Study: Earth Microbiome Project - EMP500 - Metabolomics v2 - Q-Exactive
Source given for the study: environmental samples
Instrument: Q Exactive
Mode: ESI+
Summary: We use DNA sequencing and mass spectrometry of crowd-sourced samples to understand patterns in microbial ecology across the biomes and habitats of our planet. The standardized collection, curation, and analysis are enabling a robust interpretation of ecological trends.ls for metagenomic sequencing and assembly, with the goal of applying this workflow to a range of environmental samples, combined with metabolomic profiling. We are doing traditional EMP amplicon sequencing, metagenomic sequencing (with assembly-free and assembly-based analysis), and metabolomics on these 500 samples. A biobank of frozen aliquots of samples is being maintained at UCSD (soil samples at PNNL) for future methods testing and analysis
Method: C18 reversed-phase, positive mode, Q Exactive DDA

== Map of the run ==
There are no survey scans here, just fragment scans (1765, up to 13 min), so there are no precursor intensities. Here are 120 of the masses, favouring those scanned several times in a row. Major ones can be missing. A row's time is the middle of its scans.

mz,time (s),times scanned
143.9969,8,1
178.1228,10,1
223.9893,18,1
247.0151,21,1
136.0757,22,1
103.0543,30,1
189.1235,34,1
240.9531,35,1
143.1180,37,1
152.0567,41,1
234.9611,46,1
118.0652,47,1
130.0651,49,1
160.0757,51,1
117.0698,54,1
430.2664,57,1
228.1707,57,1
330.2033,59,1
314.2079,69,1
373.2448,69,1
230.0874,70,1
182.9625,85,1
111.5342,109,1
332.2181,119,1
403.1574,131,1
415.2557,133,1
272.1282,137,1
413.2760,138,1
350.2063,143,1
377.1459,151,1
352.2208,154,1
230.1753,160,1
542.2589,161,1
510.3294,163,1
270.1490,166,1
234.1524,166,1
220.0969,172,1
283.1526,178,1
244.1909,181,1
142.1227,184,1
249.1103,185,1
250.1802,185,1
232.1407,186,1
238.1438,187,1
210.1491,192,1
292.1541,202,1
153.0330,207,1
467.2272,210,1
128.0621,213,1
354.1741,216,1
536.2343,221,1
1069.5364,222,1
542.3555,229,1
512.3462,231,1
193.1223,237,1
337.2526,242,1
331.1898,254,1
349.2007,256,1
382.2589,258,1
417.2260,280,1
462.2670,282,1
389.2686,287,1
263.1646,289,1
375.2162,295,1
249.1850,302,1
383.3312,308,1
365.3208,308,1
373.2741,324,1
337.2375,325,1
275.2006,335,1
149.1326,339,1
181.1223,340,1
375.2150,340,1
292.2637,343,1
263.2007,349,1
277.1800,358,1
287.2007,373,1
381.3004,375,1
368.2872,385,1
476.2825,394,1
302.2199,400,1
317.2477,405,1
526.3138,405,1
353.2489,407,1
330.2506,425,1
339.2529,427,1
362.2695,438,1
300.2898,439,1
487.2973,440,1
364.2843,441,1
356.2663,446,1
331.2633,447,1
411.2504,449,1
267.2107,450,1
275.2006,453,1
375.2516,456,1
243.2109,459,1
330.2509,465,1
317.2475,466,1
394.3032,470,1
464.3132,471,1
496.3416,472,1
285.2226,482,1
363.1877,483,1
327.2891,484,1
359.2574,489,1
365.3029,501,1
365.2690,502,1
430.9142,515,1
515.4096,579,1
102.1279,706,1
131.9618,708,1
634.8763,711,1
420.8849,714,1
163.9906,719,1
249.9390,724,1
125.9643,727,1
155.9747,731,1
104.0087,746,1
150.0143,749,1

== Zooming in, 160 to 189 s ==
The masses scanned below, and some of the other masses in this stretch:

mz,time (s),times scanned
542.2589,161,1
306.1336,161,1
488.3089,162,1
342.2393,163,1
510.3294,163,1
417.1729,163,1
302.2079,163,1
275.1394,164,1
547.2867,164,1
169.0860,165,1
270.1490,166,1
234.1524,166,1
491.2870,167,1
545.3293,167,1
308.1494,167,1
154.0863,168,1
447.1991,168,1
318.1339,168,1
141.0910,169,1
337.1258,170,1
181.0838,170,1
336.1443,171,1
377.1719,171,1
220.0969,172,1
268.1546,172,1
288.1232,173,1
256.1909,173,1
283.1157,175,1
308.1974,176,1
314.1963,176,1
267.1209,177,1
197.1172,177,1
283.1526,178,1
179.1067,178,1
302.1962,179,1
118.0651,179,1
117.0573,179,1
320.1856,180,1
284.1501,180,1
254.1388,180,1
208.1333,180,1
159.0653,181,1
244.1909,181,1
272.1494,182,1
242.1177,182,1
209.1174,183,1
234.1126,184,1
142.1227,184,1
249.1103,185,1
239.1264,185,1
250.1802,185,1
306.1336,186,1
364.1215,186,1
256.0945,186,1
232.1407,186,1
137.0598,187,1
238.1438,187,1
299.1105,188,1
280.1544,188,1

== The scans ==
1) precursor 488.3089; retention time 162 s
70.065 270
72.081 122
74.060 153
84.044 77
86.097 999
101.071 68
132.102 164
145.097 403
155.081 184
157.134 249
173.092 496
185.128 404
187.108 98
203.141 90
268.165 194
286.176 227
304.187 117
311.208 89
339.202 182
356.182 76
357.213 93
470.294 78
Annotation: Best ion formula, uncertain: C22H42N5O7+.
Peaks:
  70.065: C4H8N+
  72.081: C4H10N+
  74.060: C3H8NO+
  84.044: C4H6NO+
  86.097: C5H12N+
  101.071: C4H9N2O+
  132.102: C6H14NO2+
  145.097: C6H13N2O2+
  155.081: C7H11N2O2+
  157.134: C8H17N2O+
  173.092: C7H13N2O3+
  185.128: C9H17N2O2+
  187.108: C8H15N2O3+
  268.165: C13H22N3O3+
  286.176: C13H24N3O4+
  304.187: C13H26N3O5+ loss of C9H16N2O2
  311.208: C15H27N4O3+ loss of C7H15NO4
  339.202: C16H27N4O4+ loss of C6H15NO3
  356.182: C16H26N3O6+ loss of C6H16N2O
  357.213: C16H29N4O5+ loss of C6H13NO2

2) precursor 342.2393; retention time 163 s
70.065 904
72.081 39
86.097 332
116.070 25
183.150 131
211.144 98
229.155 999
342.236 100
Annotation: C17H31N3O4, seen as [M+H]+. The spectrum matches diprotin A, CCC(C)C(N)C(=O)N1CCCC1C(=O)NC(C(=O)O)C(C)CC (MSI level 2). Regioisomers cannot be ruled out by MS2.
Peaks:
  70.065: C4H8N+
  86.097: C5H12N+
  183.150: C10H19N2O+ loss of C7H13NO3
  211.144: C11H19N2O2+ loss of C6H13NO2
  229.155: C11H21N2O3+ loss of C6H11NO
  342.236: C17H32N3O4+ (precursor)

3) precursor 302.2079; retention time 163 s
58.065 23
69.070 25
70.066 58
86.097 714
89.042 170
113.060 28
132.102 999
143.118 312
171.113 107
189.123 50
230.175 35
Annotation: C14H28N3O4+; most likely C14H27N3O4 as [M+H]+. No structure assigned.
Peaks:
  70.066: C4H8N+
  86.097: C5H12N+
  132.102: C6H14NO2+ loss of C8H14N2O2
  143.118: C7H15N2O+ loss of C7H13NO3
  171.113: C8H15N2O2+ loss of C6H13NO2
  189.123: C8H17N2O3+ loss of C6H11NO
Ranked candidates for C14H27N3O4 [M+H]+:
  Gly-Ile-Ile, CCC(C)C(NC(=O)C(NC(=O)CN)C(C)CC)C(=O)O, p=0.17
  Gly-Leu-Ile, CCC(C)C(NC(=O)C(CC(C)C)NC(=O)CN)C(=O)O, p=0.05
  Gly-Ile-Leu, CCC(C)C(NC(=O)CN)C(=O)NC(CC(C)C)C(=O)O, p=0.04
  not listed, p=0.74

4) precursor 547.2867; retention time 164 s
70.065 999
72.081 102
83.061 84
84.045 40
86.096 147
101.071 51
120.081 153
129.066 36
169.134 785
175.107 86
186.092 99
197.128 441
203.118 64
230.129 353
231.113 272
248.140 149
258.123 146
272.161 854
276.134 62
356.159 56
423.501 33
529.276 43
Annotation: C26H39N6O7+; most likely C26H38N6O7 as [M+H]+. No structure assigned.
Peaks:
  70.065: C4H8N+
  72.081: C4H10N+
  83.061: C4H7N2+
  84.045: C4H6NO+
  86.096: C5H12N+
  101.071: C4H9N2O+
  120.081: C8H10N+
  169.134: C9H17N2O+
  175.107: C7H15N2O3+
  186.092: C12H12NO+
  197.128: C10H17N2O2+
  203.118: C12H15N2O+
  230.129: C13H16N3O+
  231.113: C13H15N2O2+
  248.140: C13H18N3O2+
  258.123: C14H16N3O2+
  272.161: C12H22N3O4+
  276.134: C14H18N3O3+
  529.276: C26H37N6O6+ loss of H2O
Ranked candidates for C26H38N6O7 [M+H]+:
  CC(C)C(NC(=O)C1CCCN1C(=O)C(Cc1ccccc1)NC(=O)C(N)CCC(N)=O)C(=O)NCC(=O)O (in silico), p=0.22
  not listed, p=0.78

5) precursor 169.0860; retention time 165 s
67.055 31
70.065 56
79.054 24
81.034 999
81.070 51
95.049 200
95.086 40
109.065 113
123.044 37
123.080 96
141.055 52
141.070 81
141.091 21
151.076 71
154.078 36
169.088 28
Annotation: C9H13O3+; most likely C9H12O3 as [M+H]+. No structure assigned.
Peaks:
  81.034: C5H5O+ loss of C4H8O2
  81.070: C6H9+ loss of C3H4O3
  95.049: C6H7O+ loss of C3H6O2
  109.065: C7H9O+ loss of C2H4O2
  123.080: C8H11O+ loss of CH2O2
  141.055: C7H9O3+ loss of C2H4
  151.076: C9H11O2+ loss of H2O
  169.088: C9H13O3+ (precursor)
Ranked candidates for C9H12O3 [M+H]+:
  CCOC(=O)CCc1ccco1, p=0.32
  ethyl 2-(2H-pyran-2-yl)acetate, CCOC(=O)CC1C=CC=CO1, p=0.04
  not listed, p=0.64

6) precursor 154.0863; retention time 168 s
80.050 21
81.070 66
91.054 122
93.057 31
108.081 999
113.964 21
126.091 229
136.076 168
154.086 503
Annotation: Composition C8H12NO2+; not identified further.
Peaks:
  81.070: C6H9+ loss of C2H3NO2
  91.054: C7H7+ loss of CH5NO2
  108.081: C7H10N+ loss of CH2O2
  126.091: C7H12NO+ loss of CO
  136.076: C8H10NO+ loss of H2O
  154.086: C8H12NO2+ (precursor)

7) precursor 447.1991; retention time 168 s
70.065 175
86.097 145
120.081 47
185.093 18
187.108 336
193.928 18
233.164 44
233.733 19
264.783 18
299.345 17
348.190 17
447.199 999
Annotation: Low-mass fragments fit 120.081 C8H10N+, 86.097 C5H12N+, 70.065 C4H8N+. Commonly read as 86.097 (leucine or isoleucine immonium), 70.065 (proline immonium), though other structures fit. No formula scored well. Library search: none.

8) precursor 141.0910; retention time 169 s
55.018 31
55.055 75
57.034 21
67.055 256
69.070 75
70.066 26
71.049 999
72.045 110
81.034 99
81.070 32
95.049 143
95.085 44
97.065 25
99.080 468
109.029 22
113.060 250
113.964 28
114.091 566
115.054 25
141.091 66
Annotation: Composition C8H13O2+; not identified further.
Peaks:
  55.055: C4H7+ loss of C4H6O2
  67.055: C5H7+ loss of C3H6O2
  69.070: C5H9+ loss of C3H4O2
  71.049: C4H7O+ loss of C4H6O
  81.034: C5H5O+ loss of C3H8O
  95.049: C6H7O+ loss of C2H6O
  95.085: C7H11+ loss of CH2O2
  99.080: C6H11O+ loss of C2H2O
  113.060: C6H9O2+ loss of C2H4
  141.091: C8H13O2+ (precursor)

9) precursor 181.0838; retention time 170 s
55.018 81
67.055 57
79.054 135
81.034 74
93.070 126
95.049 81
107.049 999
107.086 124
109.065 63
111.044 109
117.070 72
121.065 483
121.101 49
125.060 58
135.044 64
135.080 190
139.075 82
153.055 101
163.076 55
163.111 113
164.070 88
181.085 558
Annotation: Low-mass fragments fit 139.075 C8H11O2+, 125.060 C7H9O2+, 111.044 C6H7O2+, 109.065 C7H9O+, 107.049 C7H7O+, 67.055 C5H7+, 55.018 C3H3O+. Candidate ion formulas, none certain: C8H14NaO3+, score 0.10. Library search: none.

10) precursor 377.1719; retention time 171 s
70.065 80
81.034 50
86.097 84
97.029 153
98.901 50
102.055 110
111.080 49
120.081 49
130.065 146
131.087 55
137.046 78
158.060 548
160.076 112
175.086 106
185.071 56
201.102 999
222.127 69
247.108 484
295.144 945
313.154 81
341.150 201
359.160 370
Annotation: Precursor loses 2 H2O to 341.150. Low-mass fragments fit 137.046 C5H5N4O+, 130.065 C9H8N+, 102.055 C4H8NO2+, 97.029 C5H5O2+, 86.097 C5H12N+, 70.065 C4H8N+. Candidate ion formulas, none certain: C19H25N2O6+, score 0.37. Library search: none.

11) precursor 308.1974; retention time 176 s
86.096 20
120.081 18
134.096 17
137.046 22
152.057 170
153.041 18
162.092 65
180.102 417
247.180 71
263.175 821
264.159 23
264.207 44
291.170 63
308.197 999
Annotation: Best ion formula, uncertain: C16H26N3O3+.
Peaks:
  162.092: C10H12NO+ loss of C6H14N2O2
  180.102: C10H14NO2+ loss of C6H12N2O
  247.180: C15H23N2O+ loss of CH3NO2
  263.175: C15H23N2O2+ loss of CH3NO
  264.207: C15H26N3O+ loss of CO2
  291.170: C16H23N2O3+ loss of NH3
  308.197: C16H26N3O3+ (precursor)

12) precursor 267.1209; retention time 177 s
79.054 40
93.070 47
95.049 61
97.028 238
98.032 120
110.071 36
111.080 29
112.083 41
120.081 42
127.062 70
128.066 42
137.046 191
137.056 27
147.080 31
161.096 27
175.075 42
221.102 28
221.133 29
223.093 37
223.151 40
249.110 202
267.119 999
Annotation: Precursor loses H2O to 249.110. Low-mass fragments fit 147.080 C10H11O+, 137.046 C5H5N4O+, 120.081 C8H10N+, 110.071 C5H8N3+, 97.028 C5H5O2+, 95.049 C6H7O+, 93.070 C7H9+, 79.054 C6H7+. Commonly read as 120.081 (phenylalanine immonium), though other structures fit. Candidate ion formulas, none certain: C10H15N6O3+, score 0.38. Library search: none.

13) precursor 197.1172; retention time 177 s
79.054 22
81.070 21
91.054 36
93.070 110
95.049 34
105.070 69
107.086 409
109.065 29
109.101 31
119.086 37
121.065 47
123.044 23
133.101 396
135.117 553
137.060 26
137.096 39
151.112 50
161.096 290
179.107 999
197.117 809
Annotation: Level 2: Loliolide | C11H16O3 | [M+H]+ | CC1(C)CC(O)CC2(C)OC(=O)C=C12.
Peaks:
  79.054: C6H7+ loss of C5H10O3
  81.070: C6H9+ loss of C5H8O3
  91.054: C7H7+ loss of C4H10O3
  93.070: C7H9+ loss of C4H8O3
  95.049: C6H7O+ loss of C5H10O2
  105.070: C8H9+ loss of C3H8O3
  107.086: C8H11+ loss of C3H6O3
  109.065: C7H9O+ loss of C4H8O2
  109.101: C8H13+ loss of C3H4O3
  119.086: C9H11+ loss of C2H6O3
  121.065: C8H9O+ loss of C3H8O2
  123.044: C7H7O2+ loss of C4H10O
  135.117: C10H15+ loss of CH2O3
  137.060: C8H9O2+ loss of C3H8O
  137.096: C9H13O+ loss of C2H4O2
  151.112: C10H15O+ loss of CH2O2
  161.096: C11H13O+ loss of 2 H2O
  179.107: C11H15O2+ loss of H2O
  197.117: C11H17O3+ (precursor)

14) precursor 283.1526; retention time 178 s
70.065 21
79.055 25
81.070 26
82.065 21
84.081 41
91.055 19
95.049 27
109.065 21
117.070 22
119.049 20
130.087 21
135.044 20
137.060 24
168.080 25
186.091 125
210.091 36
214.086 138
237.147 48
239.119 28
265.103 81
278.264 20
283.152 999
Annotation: Precursor loses CH2O2 to 237.147. Low-mass fragments fit 137.060 C8H9O2+, 119.049 C8H7O+, 117.070 C9H9+, 109.065 C7H9O+, 95.049 C6H7O+, 91.055 C7H7+, 84.081 C5H10N+, 82.065 C5H8N+, 81.070 C6H9+, 79.055 C6H7+, 70.065 C4H8N+. Commonly read as 84.081 (lysine or pipecolate immonium), 70.065 (proline immonium), though other structures fit. No formula scored well. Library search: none.

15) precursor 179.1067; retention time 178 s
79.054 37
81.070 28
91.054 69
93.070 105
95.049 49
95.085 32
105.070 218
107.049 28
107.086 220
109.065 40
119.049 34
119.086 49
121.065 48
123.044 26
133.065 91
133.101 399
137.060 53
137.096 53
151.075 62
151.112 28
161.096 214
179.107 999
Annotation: Comes out with scan 13, and together they fit one molecule, C11H16O3, as [M+H]+ there and [M+H-H2O]+ here. The ion is then C11H15O2+.
Peaks:
  79.054: C6H7+ loss of C5H8O2
  81.070: C6H9+ loss of C5H6O2
  91.054: C7H7+ loss of C4H8O2
  93.070: C7H9+ loss of C4H6O2
  95.049: C6H7O+ loss of C5H8O
  95.085: C7H11+ loss of C4H4O2
  105.070: C8H9+ loss of C3H6O2
  107.049: C7H7O+ loss of C4H8O
  107.086: C8H11+ loss of C3H4O2
  109.065: C7H9O+ loss of C4H6O
  119.049: C8H7O+ loss of C3H8O
  119.086: C9H11+ loss of C2H4O2
  121.065: C8H9O+ loss of C3H6O
  123.044: C7H7O2+ loss of C4H8
  133.065: C9H9O+ loss of C2H6O
  137.060: C8H9O2+ loss of C3H6
  137.096: C9H13O+ loss of C2H2O
  151.075: C9H11O2+ loss of C2H4
  151.112: C10H15O+ loss of CO
  161.096: C11H13O+ loss of H2O
  179.107: C11H15O2+ (precursor)

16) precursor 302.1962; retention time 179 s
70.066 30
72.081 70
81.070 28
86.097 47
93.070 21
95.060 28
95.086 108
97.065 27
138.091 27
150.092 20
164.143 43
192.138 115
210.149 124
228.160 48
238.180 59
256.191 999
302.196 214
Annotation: C15H28NO5+; most likely C15H27NO5 as [M+H]+. No structure assigned.
Peaks:
  72.081: C4H10N+
  86.097: C5H12N+
  95.086: C7H11+
  164.143: C11H18N+ loss of C4H10O5
  192.138: C12H18NO+
  210.149: C12H20NO2+ loss of C3H8O3
  228.160: C12H22NO3+ loss of C3H6O2
  238.180: C14H24NO2+ loss of CH2O2 + H2O
  256.191: C14H26NO3+ loss of CH2O2
  302.196: C15H28NO5+ (precursor)

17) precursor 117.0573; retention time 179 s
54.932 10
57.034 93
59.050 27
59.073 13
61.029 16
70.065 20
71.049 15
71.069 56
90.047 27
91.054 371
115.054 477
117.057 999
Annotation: No formula scored well. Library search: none.

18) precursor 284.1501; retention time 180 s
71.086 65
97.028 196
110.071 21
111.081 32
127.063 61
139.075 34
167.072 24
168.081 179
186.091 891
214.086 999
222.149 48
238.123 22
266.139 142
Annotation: Precursor loses H2O to 266.139. Candidate ion formulas, none certain: C14H22NO5+, score 0.87. The first would be C14H21NO5 as [M+H]+. If C14H22NO5+: fragment formulas: 266.139 C14H20NO4+, 222.149 C13H20NO2+, 214.086 C13H12NO2+, 186.091 C12H12NO+, 168.081 C12H10N+, 97.028 C5H5O2+, 71.086 C5H11+. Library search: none.

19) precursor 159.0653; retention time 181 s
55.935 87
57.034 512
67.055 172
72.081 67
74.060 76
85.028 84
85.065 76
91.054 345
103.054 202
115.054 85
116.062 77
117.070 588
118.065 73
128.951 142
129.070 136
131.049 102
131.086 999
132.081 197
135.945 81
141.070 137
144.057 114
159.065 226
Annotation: Composition C7H11O4+; not identified further. This scan alone may not settle the call.

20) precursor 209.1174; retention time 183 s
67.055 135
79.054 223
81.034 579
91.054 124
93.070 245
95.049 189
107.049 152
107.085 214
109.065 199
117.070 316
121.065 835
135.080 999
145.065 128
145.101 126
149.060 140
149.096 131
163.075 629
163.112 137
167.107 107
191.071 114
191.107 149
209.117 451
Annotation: Composition C12H17O3+; not identified further.
Peaks:
  67.055: C5H7+ loss of C7H10O3
  79.054: C6H7+ loss of C6H10O3
  81.034: C5H5O+ loss of C7H12O2
  91.054: C7H7+ loss of C5H10O3
  93.070: C7H9+ loss of C5H8O3
  95.049: C6H7O+ loss of C6H10O2
  107.049: C7H7O+ loss of C5H10O2
  107.085: C8H11+ loss of C4H6O3
  109.065: C7H9O+ loss of C5H8O2
  117.070: C9H9+ loss of C3H8O3
  121.065: C8H9O+ loss of C4H8O2
  135.080: C9H11O+ loss of C3H6O2
  145.065: C10H9O+
  145.101: C11H13+ loss of CH2O2 + H2O
  149.060: C9H9O2+ loss of C3H8O
  149.096: C10H13O+ loss of C2H4O2
  163.075: C10H11O2+ loss of C2H6O
  163.112: C11H15O+ loss of CH2O2
  167.107: C10H15O2+ loss of C2H2O
  191.107: C12H15O2+ loss of H2O
  209.117: C12H17O3+ (precursor)

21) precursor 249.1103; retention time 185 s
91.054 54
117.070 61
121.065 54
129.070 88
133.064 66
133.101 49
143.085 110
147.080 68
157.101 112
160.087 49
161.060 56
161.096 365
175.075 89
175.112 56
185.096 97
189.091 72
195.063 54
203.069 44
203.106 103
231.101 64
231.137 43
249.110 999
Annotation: C12H18NaO4+; most likely C12H18O4 as [M+Na]+. No structure assigned. This scan alone may not settle the call.
Peaks:
  91.054: C7H7+ loss of C5H11NaO4
  117.070: C9H9+
  121.065: C8H9O+ loss of C4H9NaO3
  129.070: C10H9+
  133.064: C9H9O+
  143.085: C11H11+
  147.080: C10H11O+
  157.101: C12H13+
  161.060: C10H9O2+
  161.096: C11H13O+
  175.075: C11H11O2+
  175.112: C12H15O+
  189.091: C12H13O2+
  195.063: C8H12NaO4+ loss of C4H6
  249.110: C12H18NaO4+ (precursor)

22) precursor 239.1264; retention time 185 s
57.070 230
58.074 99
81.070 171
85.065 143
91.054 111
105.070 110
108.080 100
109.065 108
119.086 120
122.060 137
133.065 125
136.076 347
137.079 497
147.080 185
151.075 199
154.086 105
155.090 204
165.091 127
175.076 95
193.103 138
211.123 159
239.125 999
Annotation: Low-mass fragments fit 165.091 C10H13O2+, 151.075 C9H11O2+, 119.086 C9H11+, 109.065 C7H9O+, 108.080 C7H10N+, 105.070 C8H9+, 91.054 C7H7+, 85.065 C5H9O+, 81.070 C6H9+, 57.070 C4H9+. Commonly read as 91.054 (benzyl or tropylium), though other structures fit. No formula scored well. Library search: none.

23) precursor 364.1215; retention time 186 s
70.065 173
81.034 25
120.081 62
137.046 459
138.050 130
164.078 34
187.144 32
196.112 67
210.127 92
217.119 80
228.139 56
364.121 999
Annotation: Low-mass fragments fit 137.046 C5H5N4O+, 120.081 C8H10N+, 81.034 C5H5O+, 70.065 C4H8N+. Commonly read as 70.065 (proline immonium), though other structures fit. No formula scored well. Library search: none.

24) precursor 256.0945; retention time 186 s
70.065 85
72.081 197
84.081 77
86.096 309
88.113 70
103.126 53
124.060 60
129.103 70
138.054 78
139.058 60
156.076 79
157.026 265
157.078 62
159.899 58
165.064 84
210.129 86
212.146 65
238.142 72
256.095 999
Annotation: C13H15NNaO3+; most likely C13H15NO3 as [M+Na]+. No structure assigned. Another ion of the same compound would help confirm this.
Peaks:
  70.065: C4H8N+ loss of C9H7NaO3
  72.081: C4H10N+ loss of C9H5NaO3
  84.081: C5H10N+ loss of C8H5NaO3
  86.096: C5H12N+ loss of C8H3NaO3
  138.054: C7H8NO2+ loss of C6H7NaO
  157.026: C8H6NaO2+ loss of C5H9NO
  256.095: C13H15NNaO3+ (precursor)

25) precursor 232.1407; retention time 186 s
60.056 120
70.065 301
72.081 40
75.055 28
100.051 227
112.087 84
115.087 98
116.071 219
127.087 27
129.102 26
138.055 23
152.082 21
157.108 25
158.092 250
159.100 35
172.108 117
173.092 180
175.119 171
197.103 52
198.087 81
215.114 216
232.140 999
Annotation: [M+H]+ of C8H17N5O3; a weak lead is Gly-Arg, N=C(N)NCCCC(NC(=O)CN)C(=O)O or something close to it. Likely class: Carboxylic acids and derivatives.
Peaks:
  70.065: C4H8N+ loss of C4H10N4O3
  72.081: C4H10N+ loss of C4H8N4O3
  75.055: C2H7N2O+ loss of C6H11N3O2
  100.051: C3H6N3O+ loss of C5H12N2O2
  112.087: C5H10N3+ loss of C3H8N2O3
  115.087: C5H11N2O+ loss of C3H7N3O2
  116.071: C5H10NO2+ loss of C3H8N4O
  127.087: C6H11N2O+ loss of C2H7N3O2
  129.102: C6H13N2O+ loss of C2H5N3O2
  152.082: C7H10N3O+
  157.108: C6H13N4O+ loss of C2H5NO2
  158.092: C6H12N3O2+ loss of C2H6N2O
  172.108: C7H14N3O2+ loss of CH4N2O
  173.092: C7H13N2O3+ loss of CH5N3
  175.119: C6H15N4O2+ loss of C2H3NO
  197.103: C8H13N4O2+ loss of H2O + NH3
  215.114: C8H15N4O3+ loss of NH3
  232.140: C8H18N5O3+ (precursor)
Ranked candidates for C8H17N5O3 [M+H]+:
  Gly-Arg, N=C(N)NCCCC(NC(=O)CN)C(=O)O, p=0.42
  Arginylglycine, N=C(N)NCCCC(N)C(=O)NCC(=O)O, p=0.03
  not listed, p=0.55

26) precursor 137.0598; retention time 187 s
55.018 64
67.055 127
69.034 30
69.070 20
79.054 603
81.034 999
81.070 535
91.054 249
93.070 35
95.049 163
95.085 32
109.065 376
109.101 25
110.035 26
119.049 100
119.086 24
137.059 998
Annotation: Composition C8H9O2+; not identified further.
Peaks:
  55.018: C3H3O+ loss of C5H6O
  67.055: C5H7+ loss of C3H2O2
  79.054: C6H7+ loss of C2H2O2
  81.034: C5H5O+ loss of C3H4O
  81.070: C6H9+ loss of C2O2
  91.054: C7H7+ loss of CH2O2
  95.049: C6H7O+ loss of C2H2O
  109.065: C7H9O+ loss of CO
  119.049: C8H7O+ loss of H2O
  137.059: C8H9O2+ (precursor)

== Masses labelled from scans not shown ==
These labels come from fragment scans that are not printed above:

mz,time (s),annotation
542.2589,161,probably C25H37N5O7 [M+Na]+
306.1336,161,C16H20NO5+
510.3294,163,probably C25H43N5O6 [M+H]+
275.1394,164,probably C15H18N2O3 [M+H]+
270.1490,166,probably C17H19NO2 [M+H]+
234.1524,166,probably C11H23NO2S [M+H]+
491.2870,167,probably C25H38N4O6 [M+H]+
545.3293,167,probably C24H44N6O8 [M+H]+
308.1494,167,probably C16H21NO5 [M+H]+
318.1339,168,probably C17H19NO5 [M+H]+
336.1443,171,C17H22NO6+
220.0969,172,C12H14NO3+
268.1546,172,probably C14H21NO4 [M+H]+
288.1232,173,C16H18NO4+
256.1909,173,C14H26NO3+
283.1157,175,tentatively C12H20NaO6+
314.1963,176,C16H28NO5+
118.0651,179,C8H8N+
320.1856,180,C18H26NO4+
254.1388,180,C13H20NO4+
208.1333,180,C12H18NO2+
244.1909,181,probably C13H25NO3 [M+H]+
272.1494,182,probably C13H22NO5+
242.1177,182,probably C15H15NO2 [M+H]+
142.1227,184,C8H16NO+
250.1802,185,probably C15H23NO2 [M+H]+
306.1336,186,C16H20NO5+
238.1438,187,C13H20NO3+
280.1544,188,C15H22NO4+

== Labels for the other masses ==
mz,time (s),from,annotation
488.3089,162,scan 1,tentatively C22H42N5O7+
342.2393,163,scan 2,"putatively diprotin A or an isomer, C17H31N3O4 [M+H]+"
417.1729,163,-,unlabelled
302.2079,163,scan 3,probably C14H27N3O4 [M+H]+
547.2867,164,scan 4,probably C26H38N6O7 [M+H]+
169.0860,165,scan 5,probably C9H12O3 [M+H]+
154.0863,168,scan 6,C8H12NO2+
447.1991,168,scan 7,unlabelled
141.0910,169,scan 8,C8H13O2+
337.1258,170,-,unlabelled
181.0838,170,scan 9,unlabelled
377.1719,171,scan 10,unlabelled
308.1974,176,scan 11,tentatively C16H26N3O3+
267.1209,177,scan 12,unlabelled
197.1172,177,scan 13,"putatively Loliolide, C11H16O3 [M+H]+"
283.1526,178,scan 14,unlabelled
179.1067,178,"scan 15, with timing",probably [M+H-H2O]+ of the molecule that gives 197.1172 (putatively Loliolide)
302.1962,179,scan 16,probably C15H27NO5 [M+H]+
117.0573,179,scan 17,unlabelled
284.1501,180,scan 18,unlabelled
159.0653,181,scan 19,probably C7H11O4+
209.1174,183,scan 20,C12H17O3+
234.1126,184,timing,probably [M+H]+ of the molecule that gives 256.0945 (C13H15NO3)
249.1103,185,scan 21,probably C12H18O4 [M+Na]+
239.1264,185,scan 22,unlabelled
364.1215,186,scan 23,unlabelled
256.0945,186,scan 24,probably C13H15NO3 [M+Na]+
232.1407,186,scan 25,"tentatively Gly-Arg or an isomer, C8H17N5O3 [M+H]+"
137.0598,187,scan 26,C8H9O2+
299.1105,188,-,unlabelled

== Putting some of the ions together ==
- At 177 s, 2 masses probably come from one molecule, putatively Loliolide (C11H16O3): 197.1172 [M+H]+ and 179.1067 [M+H-H2O]+.
- At 186 s, 2 masses probably come from one molecule, C13H15NO3: 256.0945 [M+Na]+ and 234.1126 [M+H]+.